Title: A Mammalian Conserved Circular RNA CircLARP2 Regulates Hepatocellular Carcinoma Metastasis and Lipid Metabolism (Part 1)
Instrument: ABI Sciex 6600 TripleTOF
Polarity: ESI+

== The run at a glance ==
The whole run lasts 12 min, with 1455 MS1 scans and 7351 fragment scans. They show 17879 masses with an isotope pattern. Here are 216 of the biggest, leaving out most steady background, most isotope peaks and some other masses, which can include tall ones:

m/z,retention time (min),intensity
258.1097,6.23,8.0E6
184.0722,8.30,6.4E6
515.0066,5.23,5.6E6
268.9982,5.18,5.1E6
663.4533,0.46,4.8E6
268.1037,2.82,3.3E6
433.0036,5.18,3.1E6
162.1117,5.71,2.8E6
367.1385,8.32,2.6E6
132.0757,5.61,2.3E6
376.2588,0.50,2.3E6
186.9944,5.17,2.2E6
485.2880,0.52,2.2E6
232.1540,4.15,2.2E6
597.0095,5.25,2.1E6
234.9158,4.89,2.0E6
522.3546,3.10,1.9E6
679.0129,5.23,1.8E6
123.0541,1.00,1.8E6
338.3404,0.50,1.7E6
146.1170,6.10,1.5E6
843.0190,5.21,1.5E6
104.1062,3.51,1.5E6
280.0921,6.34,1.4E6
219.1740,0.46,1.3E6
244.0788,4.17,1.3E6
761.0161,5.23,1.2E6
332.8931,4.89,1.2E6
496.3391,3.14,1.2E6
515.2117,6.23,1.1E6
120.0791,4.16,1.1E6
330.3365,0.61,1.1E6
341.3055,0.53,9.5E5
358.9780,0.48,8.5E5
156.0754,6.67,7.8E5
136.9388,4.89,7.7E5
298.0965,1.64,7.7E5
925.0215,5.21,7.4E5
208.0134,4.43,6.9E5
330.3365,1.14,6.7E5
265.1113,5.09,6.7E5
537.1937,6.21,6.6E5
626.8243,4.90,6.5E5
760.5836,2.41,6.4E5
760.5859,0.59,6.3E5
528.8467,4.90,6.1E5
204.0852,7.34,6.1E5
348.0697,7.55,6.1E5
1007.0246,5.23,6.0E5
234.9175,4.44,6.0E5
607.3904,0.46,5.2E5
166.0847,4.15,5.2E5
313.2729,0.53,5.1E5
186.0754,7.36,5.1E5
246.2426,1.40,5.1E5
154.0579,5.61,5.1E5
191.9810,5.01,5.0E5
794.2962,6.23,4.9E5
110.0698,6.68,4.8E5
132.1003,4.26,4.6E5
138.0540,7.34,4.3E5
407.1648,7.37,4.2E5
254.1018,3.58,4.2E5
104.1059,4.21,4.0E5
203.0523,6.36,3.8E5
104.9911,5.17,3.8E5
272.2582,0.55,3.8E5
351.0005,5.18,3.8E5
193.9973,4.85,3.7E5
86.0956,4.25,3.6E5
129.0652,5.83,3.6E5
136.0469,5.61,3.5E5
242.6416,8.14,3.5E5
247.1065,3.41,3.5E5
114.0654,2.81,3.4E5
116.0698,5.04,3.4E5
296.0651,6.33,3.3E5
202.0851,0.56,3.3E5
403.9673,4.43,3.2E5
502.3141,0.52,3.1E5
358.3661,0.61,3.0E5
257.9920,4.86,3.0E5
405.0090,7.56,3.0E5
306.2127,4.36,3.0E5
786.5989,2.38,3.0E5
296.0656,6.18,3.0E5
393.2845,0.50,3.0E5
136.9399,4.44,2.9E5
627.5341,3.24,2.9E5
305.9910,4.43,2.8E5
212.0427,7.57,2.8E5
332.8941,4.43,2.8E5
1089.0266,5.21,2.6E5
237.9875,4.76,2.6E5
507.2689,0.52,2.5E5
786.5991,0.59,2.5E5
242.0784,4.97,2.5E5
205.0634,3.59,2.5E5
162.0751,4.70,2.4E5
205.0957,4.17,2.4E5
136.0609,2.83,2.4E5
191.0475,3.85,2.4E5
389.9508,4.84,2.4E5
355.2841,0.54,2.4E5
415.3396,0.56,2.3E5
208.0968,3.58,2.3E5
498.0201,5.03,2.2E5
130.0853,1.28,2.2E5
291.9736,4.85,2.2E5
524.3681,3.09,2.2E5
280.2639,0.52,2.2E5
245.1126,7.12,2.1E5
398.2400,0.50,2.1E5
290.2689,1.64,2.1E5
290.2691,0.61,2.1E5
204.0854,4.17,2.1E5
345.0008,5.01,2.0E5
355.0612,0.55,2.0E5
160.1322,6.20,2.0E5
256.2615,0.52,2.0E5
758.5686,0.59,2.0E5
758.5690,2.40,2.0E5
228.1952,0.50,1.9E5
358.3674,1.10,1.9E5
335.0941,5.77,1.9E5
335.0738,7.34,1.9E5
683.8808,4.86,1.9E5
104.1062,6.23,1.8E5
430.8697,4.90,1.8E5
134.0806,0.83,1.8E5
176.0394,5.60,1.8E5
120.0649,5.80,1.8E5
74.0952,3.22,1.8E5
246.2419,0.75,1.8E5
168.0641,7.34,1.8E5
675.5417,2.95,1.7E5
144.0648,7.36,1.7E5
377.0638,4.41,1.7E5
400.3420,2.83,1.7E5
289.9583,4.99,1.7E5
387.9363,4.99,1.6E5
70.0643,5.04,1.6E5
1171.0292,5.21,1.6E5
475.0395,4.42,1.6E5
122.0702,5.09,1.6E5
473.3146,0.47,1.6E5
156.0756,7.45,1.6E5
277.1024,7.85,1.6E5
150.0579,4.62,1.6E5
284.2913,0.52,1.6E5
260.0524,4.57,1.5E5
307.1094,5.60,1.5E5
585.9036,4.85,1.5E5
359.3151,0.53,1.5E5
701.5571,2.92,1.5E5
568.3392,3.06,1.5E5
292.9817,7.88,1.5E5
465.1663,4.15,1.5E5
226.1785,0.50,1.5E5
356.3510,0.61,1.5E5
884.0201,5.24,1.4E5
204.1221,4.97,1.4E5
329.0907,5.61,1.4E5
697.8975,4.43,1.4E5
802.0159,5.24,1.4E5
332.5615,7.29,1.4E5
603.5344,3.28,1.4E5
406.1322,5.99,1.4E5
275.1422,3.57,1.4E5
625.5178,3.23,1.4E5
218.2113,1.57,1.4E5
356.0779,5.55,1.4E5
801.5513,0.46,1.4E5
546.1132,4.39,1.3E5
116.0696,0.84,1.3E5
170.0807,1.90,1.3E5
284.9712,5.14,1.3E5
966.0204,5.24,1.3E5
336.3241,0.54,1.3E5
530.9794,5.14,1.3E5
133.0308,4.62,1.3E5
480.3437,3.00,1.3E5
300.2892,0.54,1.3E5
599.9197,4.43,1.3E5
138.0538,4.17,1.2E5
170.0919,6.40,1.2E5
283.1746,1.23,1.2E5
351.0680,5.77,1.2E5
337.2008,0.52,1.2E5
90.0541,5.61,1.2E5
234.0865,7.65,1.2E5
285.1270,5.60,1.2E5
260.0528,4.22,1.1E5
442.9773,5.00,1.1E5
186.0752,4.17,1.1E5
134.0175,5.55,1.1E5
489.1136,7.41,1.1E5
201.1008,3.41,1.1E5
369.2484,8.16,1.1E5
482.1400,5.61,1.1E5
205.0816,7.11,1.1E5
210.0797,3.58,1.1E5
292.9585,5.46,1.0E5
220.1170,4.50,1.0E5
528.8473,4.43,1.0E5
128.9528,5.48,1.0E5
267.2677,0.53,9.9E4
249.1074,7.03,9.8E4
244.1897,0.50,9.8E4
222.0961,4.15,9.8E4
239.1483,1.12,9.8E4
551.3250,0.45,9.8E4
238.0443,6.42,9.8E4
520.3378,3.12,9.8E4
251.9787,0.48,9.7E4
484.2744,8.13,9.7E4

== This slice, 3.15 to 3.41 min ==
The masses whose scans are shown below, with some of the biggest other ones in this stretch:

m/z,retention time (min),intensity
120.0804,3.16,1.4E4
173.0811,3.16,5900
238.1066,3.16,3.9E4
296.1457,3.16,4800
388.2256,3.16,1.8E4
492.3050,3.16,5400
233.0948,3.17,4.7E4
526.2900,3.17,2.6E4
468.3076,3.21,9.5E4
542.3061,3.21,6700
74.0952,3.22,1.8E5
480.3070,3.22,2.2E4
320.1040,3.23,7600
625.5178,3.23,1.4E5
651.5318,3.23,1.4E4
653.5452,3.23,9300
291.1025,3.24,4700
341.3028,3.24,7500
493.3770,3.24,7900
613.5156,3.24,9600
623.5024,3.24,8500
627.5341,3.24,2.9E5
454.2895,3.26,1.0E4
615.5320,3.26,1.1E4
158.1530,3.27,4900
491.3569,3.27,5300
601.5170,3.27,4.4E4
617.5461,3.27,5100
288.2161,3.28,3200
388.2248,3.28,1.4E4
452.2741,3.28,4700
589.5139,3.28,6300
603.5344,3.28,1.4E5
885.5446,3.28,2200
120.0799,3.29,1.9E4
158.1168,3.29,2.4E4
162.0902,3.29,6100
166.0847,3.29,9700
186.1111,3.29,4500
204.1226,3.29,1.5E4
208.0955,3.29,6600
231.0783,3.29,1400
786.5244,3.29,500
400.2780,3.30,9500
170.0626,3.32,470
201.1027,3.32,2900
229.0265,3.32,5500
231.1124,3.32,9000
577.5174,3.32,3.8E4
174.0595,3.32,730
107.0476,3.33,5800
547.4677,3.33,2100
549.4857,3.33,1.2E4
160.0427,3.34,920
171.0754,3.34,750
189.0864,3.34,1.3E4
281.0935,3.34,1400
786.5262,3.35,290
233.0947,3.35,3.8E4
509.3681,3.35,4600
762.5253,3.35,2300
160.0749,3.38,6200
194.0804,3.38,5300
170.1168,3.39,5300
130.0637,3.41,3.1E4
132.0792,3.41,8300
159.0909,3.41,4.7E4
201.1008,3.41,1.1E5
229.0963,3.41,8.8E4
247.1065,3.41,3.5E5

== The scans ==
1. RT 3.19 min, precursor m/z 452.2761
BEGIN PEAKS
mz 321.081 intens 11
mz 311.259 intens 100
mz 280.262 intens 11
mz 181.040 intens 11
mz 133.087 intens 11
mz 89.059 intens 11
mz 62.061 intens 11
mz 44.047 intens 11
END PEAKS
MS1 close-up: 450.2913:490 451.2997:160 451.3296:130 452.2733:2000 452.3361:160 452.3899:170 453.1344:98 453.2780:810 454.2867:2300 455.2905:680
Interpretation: Lipid: LPE 16:1 (C21H42NO7P, [M+H]+).
Peak formulas, by exact mass: 311.259 C19H35O3+; 280.262 C18H34NO+; 89.059 C4H9O2+; 62.061 C2H8NO+

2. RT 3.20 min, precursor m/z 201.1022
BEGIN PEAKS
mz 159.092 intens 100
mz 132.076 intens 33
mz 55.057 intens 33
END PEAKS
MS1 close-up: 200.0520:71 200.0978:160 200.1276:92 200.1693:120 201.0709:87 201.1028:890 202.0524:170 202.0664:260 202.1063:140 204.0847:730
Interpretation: Best ion formula, uncertain: C12H13N2O+. This scan alone may not settle the call.
Peak formulas, by exact mass: 159.092 C10H11N2+ loss of C2H2O

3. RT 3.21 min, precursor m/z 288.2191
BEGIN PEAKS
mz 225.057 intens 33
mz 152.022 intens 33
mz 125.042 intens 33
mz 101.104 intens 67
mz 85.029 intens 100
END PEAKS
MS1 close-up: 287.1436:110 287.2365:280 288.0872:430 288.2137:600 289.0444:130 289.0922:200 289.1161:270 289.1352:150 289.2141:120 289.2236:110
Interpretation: The ion is C15H30NO4+. This scan alone may not settle the call.

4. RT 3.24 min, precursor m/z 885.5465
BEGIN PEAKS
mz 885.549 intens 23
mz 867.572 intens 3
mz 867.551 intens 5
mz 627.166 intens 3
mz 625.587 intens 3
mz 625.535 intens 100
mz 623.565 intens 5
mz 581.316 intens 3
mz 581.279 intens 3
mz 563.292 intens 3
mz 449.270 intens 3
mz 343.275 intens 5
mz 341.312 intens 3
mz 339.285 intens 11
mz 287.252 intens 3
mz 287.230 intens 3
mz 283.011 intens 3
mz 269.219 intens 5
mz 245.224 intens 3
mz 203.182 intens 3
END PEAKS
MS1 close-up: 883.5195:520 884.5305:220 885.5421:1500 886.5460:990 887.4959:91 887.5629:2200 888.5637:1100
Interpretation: Likely formula C47H81O13P ([M+H]+, ion C47H82O13P+). This scan alone may not settle the call.

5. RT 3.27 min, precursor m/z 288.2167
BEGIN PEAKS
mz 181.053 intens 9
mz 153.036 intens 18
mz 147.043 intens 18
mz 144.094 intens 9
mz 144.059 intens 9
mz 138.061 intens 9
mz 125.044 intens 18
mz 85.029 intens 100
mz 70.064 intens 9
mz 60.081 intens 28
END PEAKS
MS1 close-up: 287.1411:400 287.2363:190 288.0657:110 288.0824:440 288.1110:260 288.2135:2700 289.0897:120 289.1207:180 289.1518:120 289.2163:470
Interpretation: The ion is C15H30NO4+. Class: Fatty Acyls.
Peak formulas, by exact mass: 85.029 C4H5O2+; 70.064 C4H8N+; 60.081 C3H10N+

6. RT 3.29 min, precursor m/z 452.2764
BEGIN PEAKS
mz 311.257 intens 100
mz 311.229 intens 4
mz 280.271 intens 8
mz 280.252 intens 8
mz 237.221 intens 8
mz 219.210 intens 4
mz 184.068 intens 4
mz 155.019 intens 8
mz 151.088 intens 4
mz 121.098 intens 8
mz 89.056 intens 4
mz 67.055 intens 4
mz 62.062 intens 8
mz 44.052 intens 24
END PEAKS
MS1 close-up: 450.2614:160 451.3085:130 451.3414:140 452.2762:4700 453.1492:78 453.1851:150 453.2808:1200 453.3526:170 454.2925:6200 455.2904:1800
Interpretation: Level 3: LPE 16:1 | C21H42NO7P | [M+H]+.
Peak formulas, by exact mass: 311.257 C19H35O3+; 237.221 C16H29O+; 219.210 C16H27+; 67.055 C5H7+

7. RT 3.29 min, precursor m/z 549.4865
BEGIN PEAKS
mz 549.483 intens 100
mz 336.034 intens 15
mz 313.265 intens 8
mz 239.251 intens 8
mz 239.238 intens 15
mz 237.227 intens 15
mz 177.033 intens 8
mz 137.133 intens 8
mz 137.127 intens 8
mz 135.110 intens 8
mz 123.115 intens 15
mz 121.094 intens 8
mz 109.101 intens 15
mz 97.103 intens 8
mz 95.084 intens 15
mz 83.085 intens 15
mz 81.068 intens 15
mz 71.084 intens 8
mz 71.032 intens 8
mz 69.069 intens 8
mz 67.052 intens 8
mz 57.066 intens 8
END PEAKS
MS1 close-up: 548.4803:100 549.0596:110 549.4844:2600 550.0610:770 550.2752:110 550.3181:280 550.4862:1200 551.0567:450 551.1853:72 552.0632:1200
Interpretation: Best ion formula, uncertain: C35H65O4+. This scan alone may not settle the call.

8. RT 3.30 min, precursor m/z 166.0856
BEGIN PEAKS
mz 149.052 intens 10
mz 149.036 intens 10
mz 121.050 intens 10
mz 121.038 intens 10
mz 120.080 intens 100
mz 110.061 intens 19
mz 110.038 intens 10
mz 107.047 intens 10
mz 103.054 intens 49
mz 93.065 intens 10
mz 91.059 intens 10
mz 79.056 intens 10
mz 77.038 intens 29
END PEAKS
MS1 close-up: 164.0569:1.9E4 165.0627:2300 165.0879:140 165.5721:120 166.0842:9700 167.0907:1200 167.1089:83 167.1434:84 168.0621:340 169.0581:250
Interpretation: [M+H]+ of C9H11NO2, probably Phenylalanine, NC(Cc1ccccc1)C(=O)O.
Peak formulas, by exact mass: 120.080 C8H10N+ phenylalanine immonium; 110.061 C6H8NO+ loss of C3H4O; 103.054 C8H7+ loss of CH5NO2; 77.038 C6H5+ phenyl
Chance of each structure for C9H11NO2 [M+H]+: Phenylalanine, NC(Cc1ccccc1)C(=O)O, p=0.77; 2-amino-2-cyclohepta-2,4,6-trien-1-ylacetic acid, NC(C(=O)O)C1C=CC=CC=C1, p=0.06; other, p=0.17

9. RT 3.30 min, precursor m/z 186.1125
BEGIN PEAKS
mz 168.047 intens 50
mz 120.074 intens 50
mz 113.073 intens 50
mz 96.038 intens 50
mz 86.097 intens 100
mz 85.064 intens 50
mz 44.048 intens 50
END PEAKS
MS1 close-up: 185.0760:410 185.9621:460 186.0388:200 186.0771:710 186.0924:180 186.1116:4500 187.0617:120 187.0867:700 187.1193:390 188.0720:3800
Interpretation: The ion is C9H16NO3+. Another ion of the same compound would help confirm this.
Peak formulas, by exact mass: 86.097 C5H12N+; 85.064 C5H9O+; 44.048 C2H6N+

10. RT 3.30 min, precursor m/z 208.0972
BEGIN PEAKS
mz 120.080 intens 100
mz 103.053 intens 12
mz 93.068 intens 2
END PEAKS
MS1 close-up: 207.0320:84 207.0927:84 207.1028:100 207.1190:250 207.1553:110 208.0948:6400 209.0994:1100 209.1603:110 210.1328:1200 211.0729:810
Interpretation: C11H13NO3, seen as [M+H]+. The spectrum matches N-acetylphenylalanine, c1cccc(CC(NC(C)=O)C(=O)O)c1 (MSI level 2).
Peak formulas, by exact mass: 120.080 C8H10N+ phenylalanine immonium; 103.053 C8H7+

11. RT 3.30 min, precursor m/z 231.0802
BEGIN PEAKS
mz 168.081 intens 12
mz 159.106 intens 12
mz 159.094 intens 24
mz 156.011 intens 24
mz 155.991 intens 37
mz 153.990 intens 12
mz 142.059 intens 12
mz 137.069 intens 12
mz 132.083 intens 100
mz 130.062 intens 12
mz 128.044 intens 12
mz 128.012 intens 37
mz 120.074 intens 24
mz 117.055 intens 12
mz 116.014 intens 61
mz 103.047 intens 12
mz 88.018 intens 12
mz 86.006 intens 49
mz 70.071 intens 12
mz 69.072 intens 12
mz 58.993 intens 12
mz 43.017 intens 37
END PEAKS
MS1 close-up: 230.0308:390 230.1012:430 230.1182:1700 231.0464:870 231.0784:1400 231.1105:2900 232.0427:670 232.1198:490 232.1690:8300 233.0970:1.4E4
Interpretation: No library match. Formula: undetermined. Fragments with one fitting formula: 43.017 C2H3O+. The spectrum may be mixed.

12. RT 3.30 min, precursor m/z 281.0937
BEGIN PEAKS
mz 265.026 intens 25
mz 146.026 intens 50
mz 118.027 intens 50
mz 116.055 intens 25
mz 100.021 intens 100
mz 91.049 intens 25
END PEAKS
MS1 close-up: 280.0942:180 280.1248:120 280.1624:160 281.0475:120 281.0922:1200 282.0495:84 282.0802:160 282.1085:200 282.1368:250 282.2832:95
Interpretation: Likely formula C13H16N2O3S ([M+H]+, ion C13H17N2O3S+). Class: Carboxylic acids and derivatives. This scan alone may not settle the call.
Peak formulas, by exact mass: 146.026 C5H8NO2S+; 100.021 C4H6NS+; 91.049 C2H7N2O2+
Chance of each structure for C13H16N2O3S [M+H]+: O=C(Cc1ccccc1)NCC1NC(C(=O)O)CS1, p=0.35; other, p=0.65

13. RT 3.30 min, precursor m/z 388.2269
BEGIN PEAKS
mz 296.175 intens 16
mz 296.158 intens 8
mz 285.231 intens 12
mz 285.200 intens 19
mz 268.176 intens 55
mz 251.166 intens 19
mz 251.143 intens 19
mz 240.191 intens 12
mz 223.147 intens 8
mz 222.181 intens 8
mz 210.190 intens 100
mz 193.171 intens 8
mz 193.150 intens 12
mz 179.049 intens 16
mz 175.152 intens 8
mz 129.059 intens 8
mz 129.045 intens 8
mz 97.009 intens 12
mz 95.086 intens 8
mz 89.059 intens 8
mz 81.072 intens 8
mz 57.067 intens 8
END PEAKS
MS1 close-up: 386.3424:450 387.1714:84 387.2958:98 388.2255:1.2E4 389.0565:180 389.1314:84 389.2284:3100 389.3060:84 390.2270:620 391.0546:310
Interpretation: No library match. Formula: undetermined. Fragments with one fitting formula: 95.086 C7H11+, 89.059 C4H9O2+.

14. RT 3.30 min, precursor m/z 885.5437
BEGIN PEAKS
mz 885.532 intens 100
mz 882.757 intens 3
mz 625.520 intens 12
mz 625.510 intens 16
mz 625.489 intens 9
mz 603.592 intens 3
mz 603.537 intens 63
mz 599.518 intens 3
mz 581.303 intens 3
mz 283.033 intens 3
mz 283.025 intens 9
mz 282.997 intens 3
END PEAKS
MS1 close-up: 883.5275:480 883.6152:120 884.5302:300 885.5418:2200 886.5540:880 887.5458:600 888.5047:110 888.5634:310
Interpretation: Likely formula C47H81O13P ([M+H]+, ion C47H82O13P+). This scan alone may not settle the call.
Peak formulas, by exact mass: 603.537 C39H71O4+; 581.303 C27H50O11P+; 282.997 C11H8O7P+

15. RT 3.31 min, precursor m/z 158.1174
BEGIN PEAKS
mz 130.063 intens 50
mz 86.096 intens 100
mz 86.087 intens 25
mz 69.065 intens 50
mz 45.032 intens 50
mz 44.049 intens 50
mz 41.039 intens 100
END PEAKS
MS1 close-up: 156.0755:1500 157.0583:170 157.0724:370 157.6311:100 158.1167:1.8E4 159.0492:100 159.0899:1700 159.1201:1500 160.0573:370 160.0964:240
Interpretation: The ion is C8H16NO2+.
Peak formulas, by exact mass: 86.096 C5H12N+ loss of C3H4O2; 45.032 C2H5O+; 44.049 C2H6N+; 41.039 C3H5+

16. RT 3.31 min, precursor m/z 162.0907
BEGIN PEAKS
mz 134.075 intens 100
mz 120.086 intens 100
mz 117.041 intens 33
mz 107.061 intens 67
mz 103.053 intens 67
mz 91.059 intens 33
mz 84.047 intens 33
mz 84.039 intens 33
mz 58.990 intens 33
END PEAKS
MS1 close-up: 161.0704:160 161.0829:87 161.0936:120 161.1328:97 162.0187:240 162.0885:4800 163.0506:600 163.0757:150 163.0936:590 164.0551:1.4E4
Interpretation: Best ion formula, uncertain: C10H12NO+. This scan alone may not settle the call. Some main peaks are unassigned, so the spectrum may be mixed.

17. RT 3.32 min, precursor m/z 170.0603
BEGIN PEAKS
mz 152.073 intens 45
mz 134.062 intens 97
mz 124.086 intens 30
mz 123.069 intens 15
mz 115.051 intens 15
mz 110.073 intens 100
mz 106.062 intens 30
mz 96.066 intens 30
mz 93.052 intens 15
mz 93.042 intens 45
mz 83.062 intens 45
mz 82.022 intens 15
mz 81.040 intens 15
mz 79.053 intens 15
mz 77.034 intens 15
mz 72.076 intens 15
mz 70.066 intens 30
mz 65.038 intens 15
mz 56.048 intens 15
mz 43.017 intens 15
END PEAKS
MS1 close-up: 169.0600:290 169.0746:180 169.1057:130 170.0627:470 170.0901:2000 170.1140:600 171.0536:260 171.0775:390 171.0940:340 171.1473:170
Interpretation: Best ion formula, uncertain: C11H8NO+. Another ion of the same compound would help confirm this. Some main peaks are unassigned, so the spectrum may be mixed. The spectrum may be mixed.

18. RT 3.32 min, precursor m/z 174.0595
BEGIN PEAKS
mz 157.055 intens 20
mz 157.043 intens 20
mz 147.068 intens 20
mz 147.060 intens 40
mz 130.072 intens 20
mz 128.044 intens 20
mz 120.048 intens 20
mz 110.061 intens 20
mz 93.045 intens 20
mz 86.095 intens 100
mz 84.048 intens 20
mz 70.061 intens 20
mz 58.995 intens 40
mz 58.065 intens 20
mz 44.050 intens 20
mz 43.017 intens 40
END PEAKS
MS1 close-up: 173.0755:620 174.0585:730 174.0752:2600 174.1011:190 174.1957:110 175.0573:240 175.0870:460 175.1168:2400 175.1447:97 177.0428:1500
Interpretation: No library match. Formula: undetermined. Fragments with one fitting formula: 110.061 C6H8NO+, 58.065 C3H8N+, 44.050 C2H6N+, 43.017 C2H3O+. The spectrum may be mixed.

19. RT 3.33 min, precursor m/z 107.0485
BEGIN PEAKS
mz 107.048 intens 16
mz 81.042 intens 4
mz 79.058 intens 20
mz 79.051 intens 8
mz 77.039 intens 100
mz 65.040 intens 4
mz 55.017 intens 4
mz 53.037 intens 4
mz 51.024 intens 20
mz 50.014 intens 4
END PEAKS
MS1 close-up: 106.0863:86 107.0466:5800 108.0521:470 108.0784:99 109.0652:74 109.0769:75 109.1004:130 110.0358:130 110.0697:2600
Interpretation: The ion is C7H7O+.
Peak formulas, by exact mass: 107.048 C7H7O+ (precursor); 77.039 C6H5+ loss of CH2O; 55.017 C3H3O+ loss of C4H4; 53.037 C4H5+ loss of C3H2O; 51.024 C4H3+ loss of C3H4O

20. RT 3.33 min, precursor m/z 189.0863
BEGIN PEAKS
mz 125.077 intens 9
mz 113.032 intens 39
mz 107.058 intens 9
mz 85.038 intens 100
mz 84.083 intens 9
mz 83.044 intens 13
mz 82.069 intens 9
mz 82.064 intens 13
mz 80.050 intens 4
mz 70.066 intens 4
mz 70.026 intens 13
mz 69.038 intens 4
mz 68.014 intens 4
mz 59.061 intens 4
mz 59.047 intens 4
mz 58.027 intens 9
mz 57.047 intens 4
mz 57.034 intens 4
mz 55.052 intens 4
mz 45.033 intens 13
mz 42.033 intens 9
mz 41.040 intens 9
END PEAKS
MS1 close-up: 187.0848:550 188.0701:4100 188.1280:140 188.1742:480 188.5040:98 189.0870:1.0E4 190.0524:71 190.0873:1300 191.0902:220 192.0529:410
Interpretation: Best ion formula, uncertain: C7H13N2O4+.

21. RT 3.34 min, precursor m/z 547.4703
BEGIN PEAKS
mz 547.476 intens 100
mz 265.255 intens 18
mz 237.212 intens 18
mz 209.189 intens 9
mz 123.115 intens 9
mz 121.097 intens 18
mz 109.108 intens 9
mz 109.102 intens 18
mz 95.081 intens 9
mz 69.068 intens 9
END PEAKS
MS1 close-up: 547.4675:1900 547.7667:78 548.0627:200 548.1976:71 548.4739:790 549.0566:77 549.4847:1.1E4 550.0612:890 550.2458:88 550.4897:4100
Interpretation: Best ion formula, uncertain: C35H63O4+. This scan alone may not settle the call.

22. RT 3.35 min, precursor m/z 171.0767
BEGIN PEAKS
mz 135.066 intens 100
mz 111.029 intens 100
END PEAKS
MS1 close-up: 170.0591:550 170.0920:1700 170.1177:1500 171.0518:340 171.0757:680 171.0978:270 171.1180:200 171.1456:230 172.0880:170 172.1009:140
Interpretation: Best ion formula, uncertain: C7H11N2O3+. Another ion of the same compound would help confirm this. Some main peaks are unassigned, so the spectrum may be mixed. The spectrum may be mixed.

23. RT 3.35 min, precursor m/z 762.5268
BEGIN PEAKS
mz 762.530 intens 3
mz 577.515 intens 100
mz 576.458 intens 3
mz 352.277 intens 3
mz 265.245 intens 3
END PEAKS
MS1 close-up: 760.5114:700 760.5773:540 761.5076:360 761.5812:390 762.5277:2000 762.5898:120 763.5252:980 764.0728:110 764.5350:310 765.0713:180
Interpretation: The ion is C40H77NO10P+. Class: Glycerophospholipids.

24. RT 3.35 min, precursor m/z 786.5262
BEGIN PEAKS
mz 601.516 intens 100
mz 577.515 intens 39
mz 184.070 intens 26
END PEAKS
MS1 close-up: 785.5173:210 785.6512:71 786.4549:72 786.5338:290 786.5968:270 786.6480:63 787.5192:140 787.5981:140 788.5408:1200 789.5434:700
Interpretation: Likely formula C42H76NO10P ([M+H]+, ion C42H77NO10P+). Class: Glycerophospholipids. The spectrum may be mixed.
Peak formulas, by exact mass: 601.516 C39H69O4+

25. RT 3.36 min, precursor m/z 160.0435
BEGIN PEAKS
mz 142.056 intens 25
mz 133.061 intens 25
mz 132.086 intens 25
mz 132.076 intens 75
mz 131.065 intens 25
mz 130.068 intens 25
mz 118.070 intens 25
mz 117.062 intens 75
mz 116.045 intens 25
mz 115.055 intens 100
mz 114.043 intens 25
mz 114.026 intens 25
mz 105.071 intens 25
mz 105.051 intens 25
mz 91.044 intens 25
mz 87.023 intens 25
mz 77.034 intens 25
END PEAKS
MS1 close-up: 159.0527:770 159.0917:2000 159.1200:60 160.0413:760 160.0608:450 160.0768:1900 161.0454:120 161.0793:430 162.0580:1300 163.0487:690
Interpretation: Best ion formula, uncertain: C6H10NO2S+. Possibly formed in the source. Some main peaks are unassigned, so the spectrum may be mixed. The spectrum may be mixed.

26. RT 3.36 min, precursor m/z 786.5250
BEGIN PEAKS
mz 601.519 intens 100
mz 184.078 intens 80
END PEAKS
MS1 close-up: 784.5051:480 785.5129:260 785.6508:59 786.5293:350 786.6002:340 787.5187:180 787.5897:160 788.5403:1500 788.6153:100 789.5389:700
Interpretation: Likely formula C42H76NO10P ([M+H]+, ion C42H77NO10P+). Class: Glycerophospholipids. The spectrum may be mixed.
Peak formulas, by exact mass: 601.519 C39H69O4+

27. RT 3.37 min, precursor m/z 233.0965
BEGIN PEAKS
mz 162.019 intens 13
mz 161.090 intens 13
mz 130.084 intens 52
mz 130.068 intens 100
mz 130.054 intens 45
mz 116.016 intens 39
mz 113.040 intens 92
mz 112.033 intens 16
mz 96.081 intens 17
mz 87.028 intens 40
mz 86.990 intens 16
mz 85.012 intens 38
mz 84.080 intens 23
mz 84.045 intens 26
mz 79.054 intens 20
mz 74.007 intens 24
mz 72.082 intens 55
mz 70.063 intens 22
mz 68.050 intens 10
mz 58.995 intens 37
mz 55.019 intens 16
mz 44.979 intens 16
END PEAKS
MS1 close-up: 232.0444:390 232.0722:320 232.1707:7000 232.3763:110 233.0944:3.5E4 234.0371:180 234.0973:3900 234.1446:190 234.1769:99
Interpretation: Likely formula C9H16N2O3S ([M+H]+, ion C9H17N2O3S+). Class: Carboxylic acids and derivatives.
Peak formulas, by exact mass: 130.068 C6H12NS+; 116.016 C4H6NOS+; 113.040 C9H5+; 96.081 C6H10N+; 86.990 C3H3OS+; 85.012 C4H5S+; 84.080 C5H10N+; 84.045 C4H6NO+; 79.054 C6H7+; 74.007 C2H4NS+; 72.082 C4H10N+; 68.050 C4H6N+; 58.995 C2H3S+; 55.019 C3H3O+; 44.979 CHS+
Chance of each structure for C9H16N2O3S [M+H]+: CCCC1NC(C(=O)NCC(=O)O)CS1 (in silico), p=0.11; CC(C)C1NC(C(=O)NCC(=O)O)CS1 (in silico), p=0.04; other, p=0.85

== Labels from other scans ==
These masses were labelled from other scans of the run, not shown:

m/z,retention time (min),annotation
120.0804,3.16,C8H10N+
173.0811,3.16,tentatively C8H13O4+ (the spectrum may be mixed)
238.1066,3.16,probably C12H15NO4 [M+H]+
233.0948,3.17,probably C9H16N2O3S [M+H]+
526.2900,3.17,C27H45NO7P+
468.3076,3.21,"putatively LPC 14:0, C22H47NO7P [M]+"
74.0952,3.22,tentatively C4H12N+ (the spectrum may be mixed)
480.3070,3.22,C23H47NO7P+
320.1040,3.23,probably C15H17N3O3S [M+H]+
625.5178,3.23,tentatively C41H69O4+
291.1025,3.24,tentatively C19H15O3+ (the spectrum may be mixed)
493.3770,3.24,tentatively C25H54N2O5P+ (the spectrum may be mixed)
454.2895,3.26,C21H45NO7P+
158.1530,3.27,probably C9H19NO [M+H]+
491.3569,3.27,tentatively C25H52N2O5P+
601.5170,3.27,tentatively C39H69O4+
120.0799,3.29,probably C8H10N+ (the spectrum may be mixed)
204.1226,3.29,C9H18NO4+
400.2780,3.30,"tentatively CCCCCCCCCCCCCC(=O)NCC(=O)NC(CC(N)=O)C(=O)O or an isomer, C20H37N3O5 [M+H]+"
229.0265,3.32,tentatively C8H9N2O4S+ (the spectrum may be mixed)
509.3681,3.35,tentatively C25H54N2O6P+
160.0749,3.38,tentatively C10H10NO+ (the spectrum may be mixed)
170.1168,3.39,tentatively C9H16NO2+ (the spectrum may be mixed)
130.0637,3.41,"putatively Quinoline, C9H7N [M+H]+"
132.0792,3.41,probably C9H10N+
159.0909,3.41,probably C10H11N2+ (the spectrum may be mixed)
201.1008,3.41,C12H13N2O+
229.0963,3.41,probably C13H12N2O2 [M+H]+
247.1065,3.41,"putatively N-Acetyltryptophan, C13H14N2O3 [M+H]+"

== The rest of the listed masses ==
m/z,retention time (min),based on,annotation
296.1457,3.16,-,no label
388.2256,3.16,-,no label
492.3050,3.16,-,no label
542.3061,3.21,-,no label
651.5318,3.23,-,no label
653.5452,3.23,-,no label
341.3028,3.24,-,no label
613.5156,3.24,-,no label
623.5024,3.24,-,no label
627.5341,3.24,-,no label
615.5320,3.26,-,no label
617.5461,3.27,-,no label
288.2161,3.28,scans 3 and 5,probably C15H30NO4+
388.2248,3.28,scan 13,no label
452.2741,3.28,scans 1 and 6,"LPE 16:1, C21H42NO7P [M+H]+"
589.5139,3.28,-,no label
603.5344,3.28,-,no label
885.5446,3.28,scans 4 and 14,probably C47H81O13P [M+H]+
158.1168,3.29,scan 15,C8H16NO2+
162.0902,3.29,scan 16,tentatively C10H12NO+ (the spectrum may be mixed)
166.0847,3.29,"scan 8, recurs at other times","likely Phenylalanine, C9H11NO2 [M+H]+ (perhaps background, or a peak's tail)"
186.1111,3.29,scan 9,probably C9H16NO3+
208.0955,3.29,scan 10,"putatively N-acetylphenylalanine, C11H13NO3 [M+H]+"
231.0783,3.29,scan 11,no label
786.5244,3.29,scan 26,probably C42H76NO10P [M+H]+ (the spectrum may be mixed)
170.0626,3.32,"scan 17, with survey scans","probably an isotope peak of 168.0651, and not the ion that its scan alone suggests"
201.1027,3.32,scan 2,tentatively C12H13N2O+
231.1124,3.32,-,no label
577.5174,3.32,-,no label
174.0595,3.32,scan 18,no label
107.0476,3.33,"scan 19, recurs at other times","C7H7O+ (perhaps background, or a peak's tail)"
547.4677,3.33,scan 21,tentatively C35H63O4+
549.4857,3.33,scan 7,tentatively C35H65O4+
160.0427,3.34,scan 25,tentatively C6H10NO2S+ (the spectrum may be mixed)
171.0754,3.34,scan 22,tentatively C7H11N2O3+ (the spectrum may be mixed)
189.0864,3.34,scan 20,tentatively C7H13N2O4+
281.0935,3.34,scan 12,probably C13H16N2O3S [M+H]+
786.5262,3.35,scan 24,probably C42H76NO10P [M+H]+ (the spectrum may be mixed)
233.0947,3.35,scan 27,probably C9H16N2O3S [M+H]+
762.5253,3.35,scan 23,C40H77NO10P+
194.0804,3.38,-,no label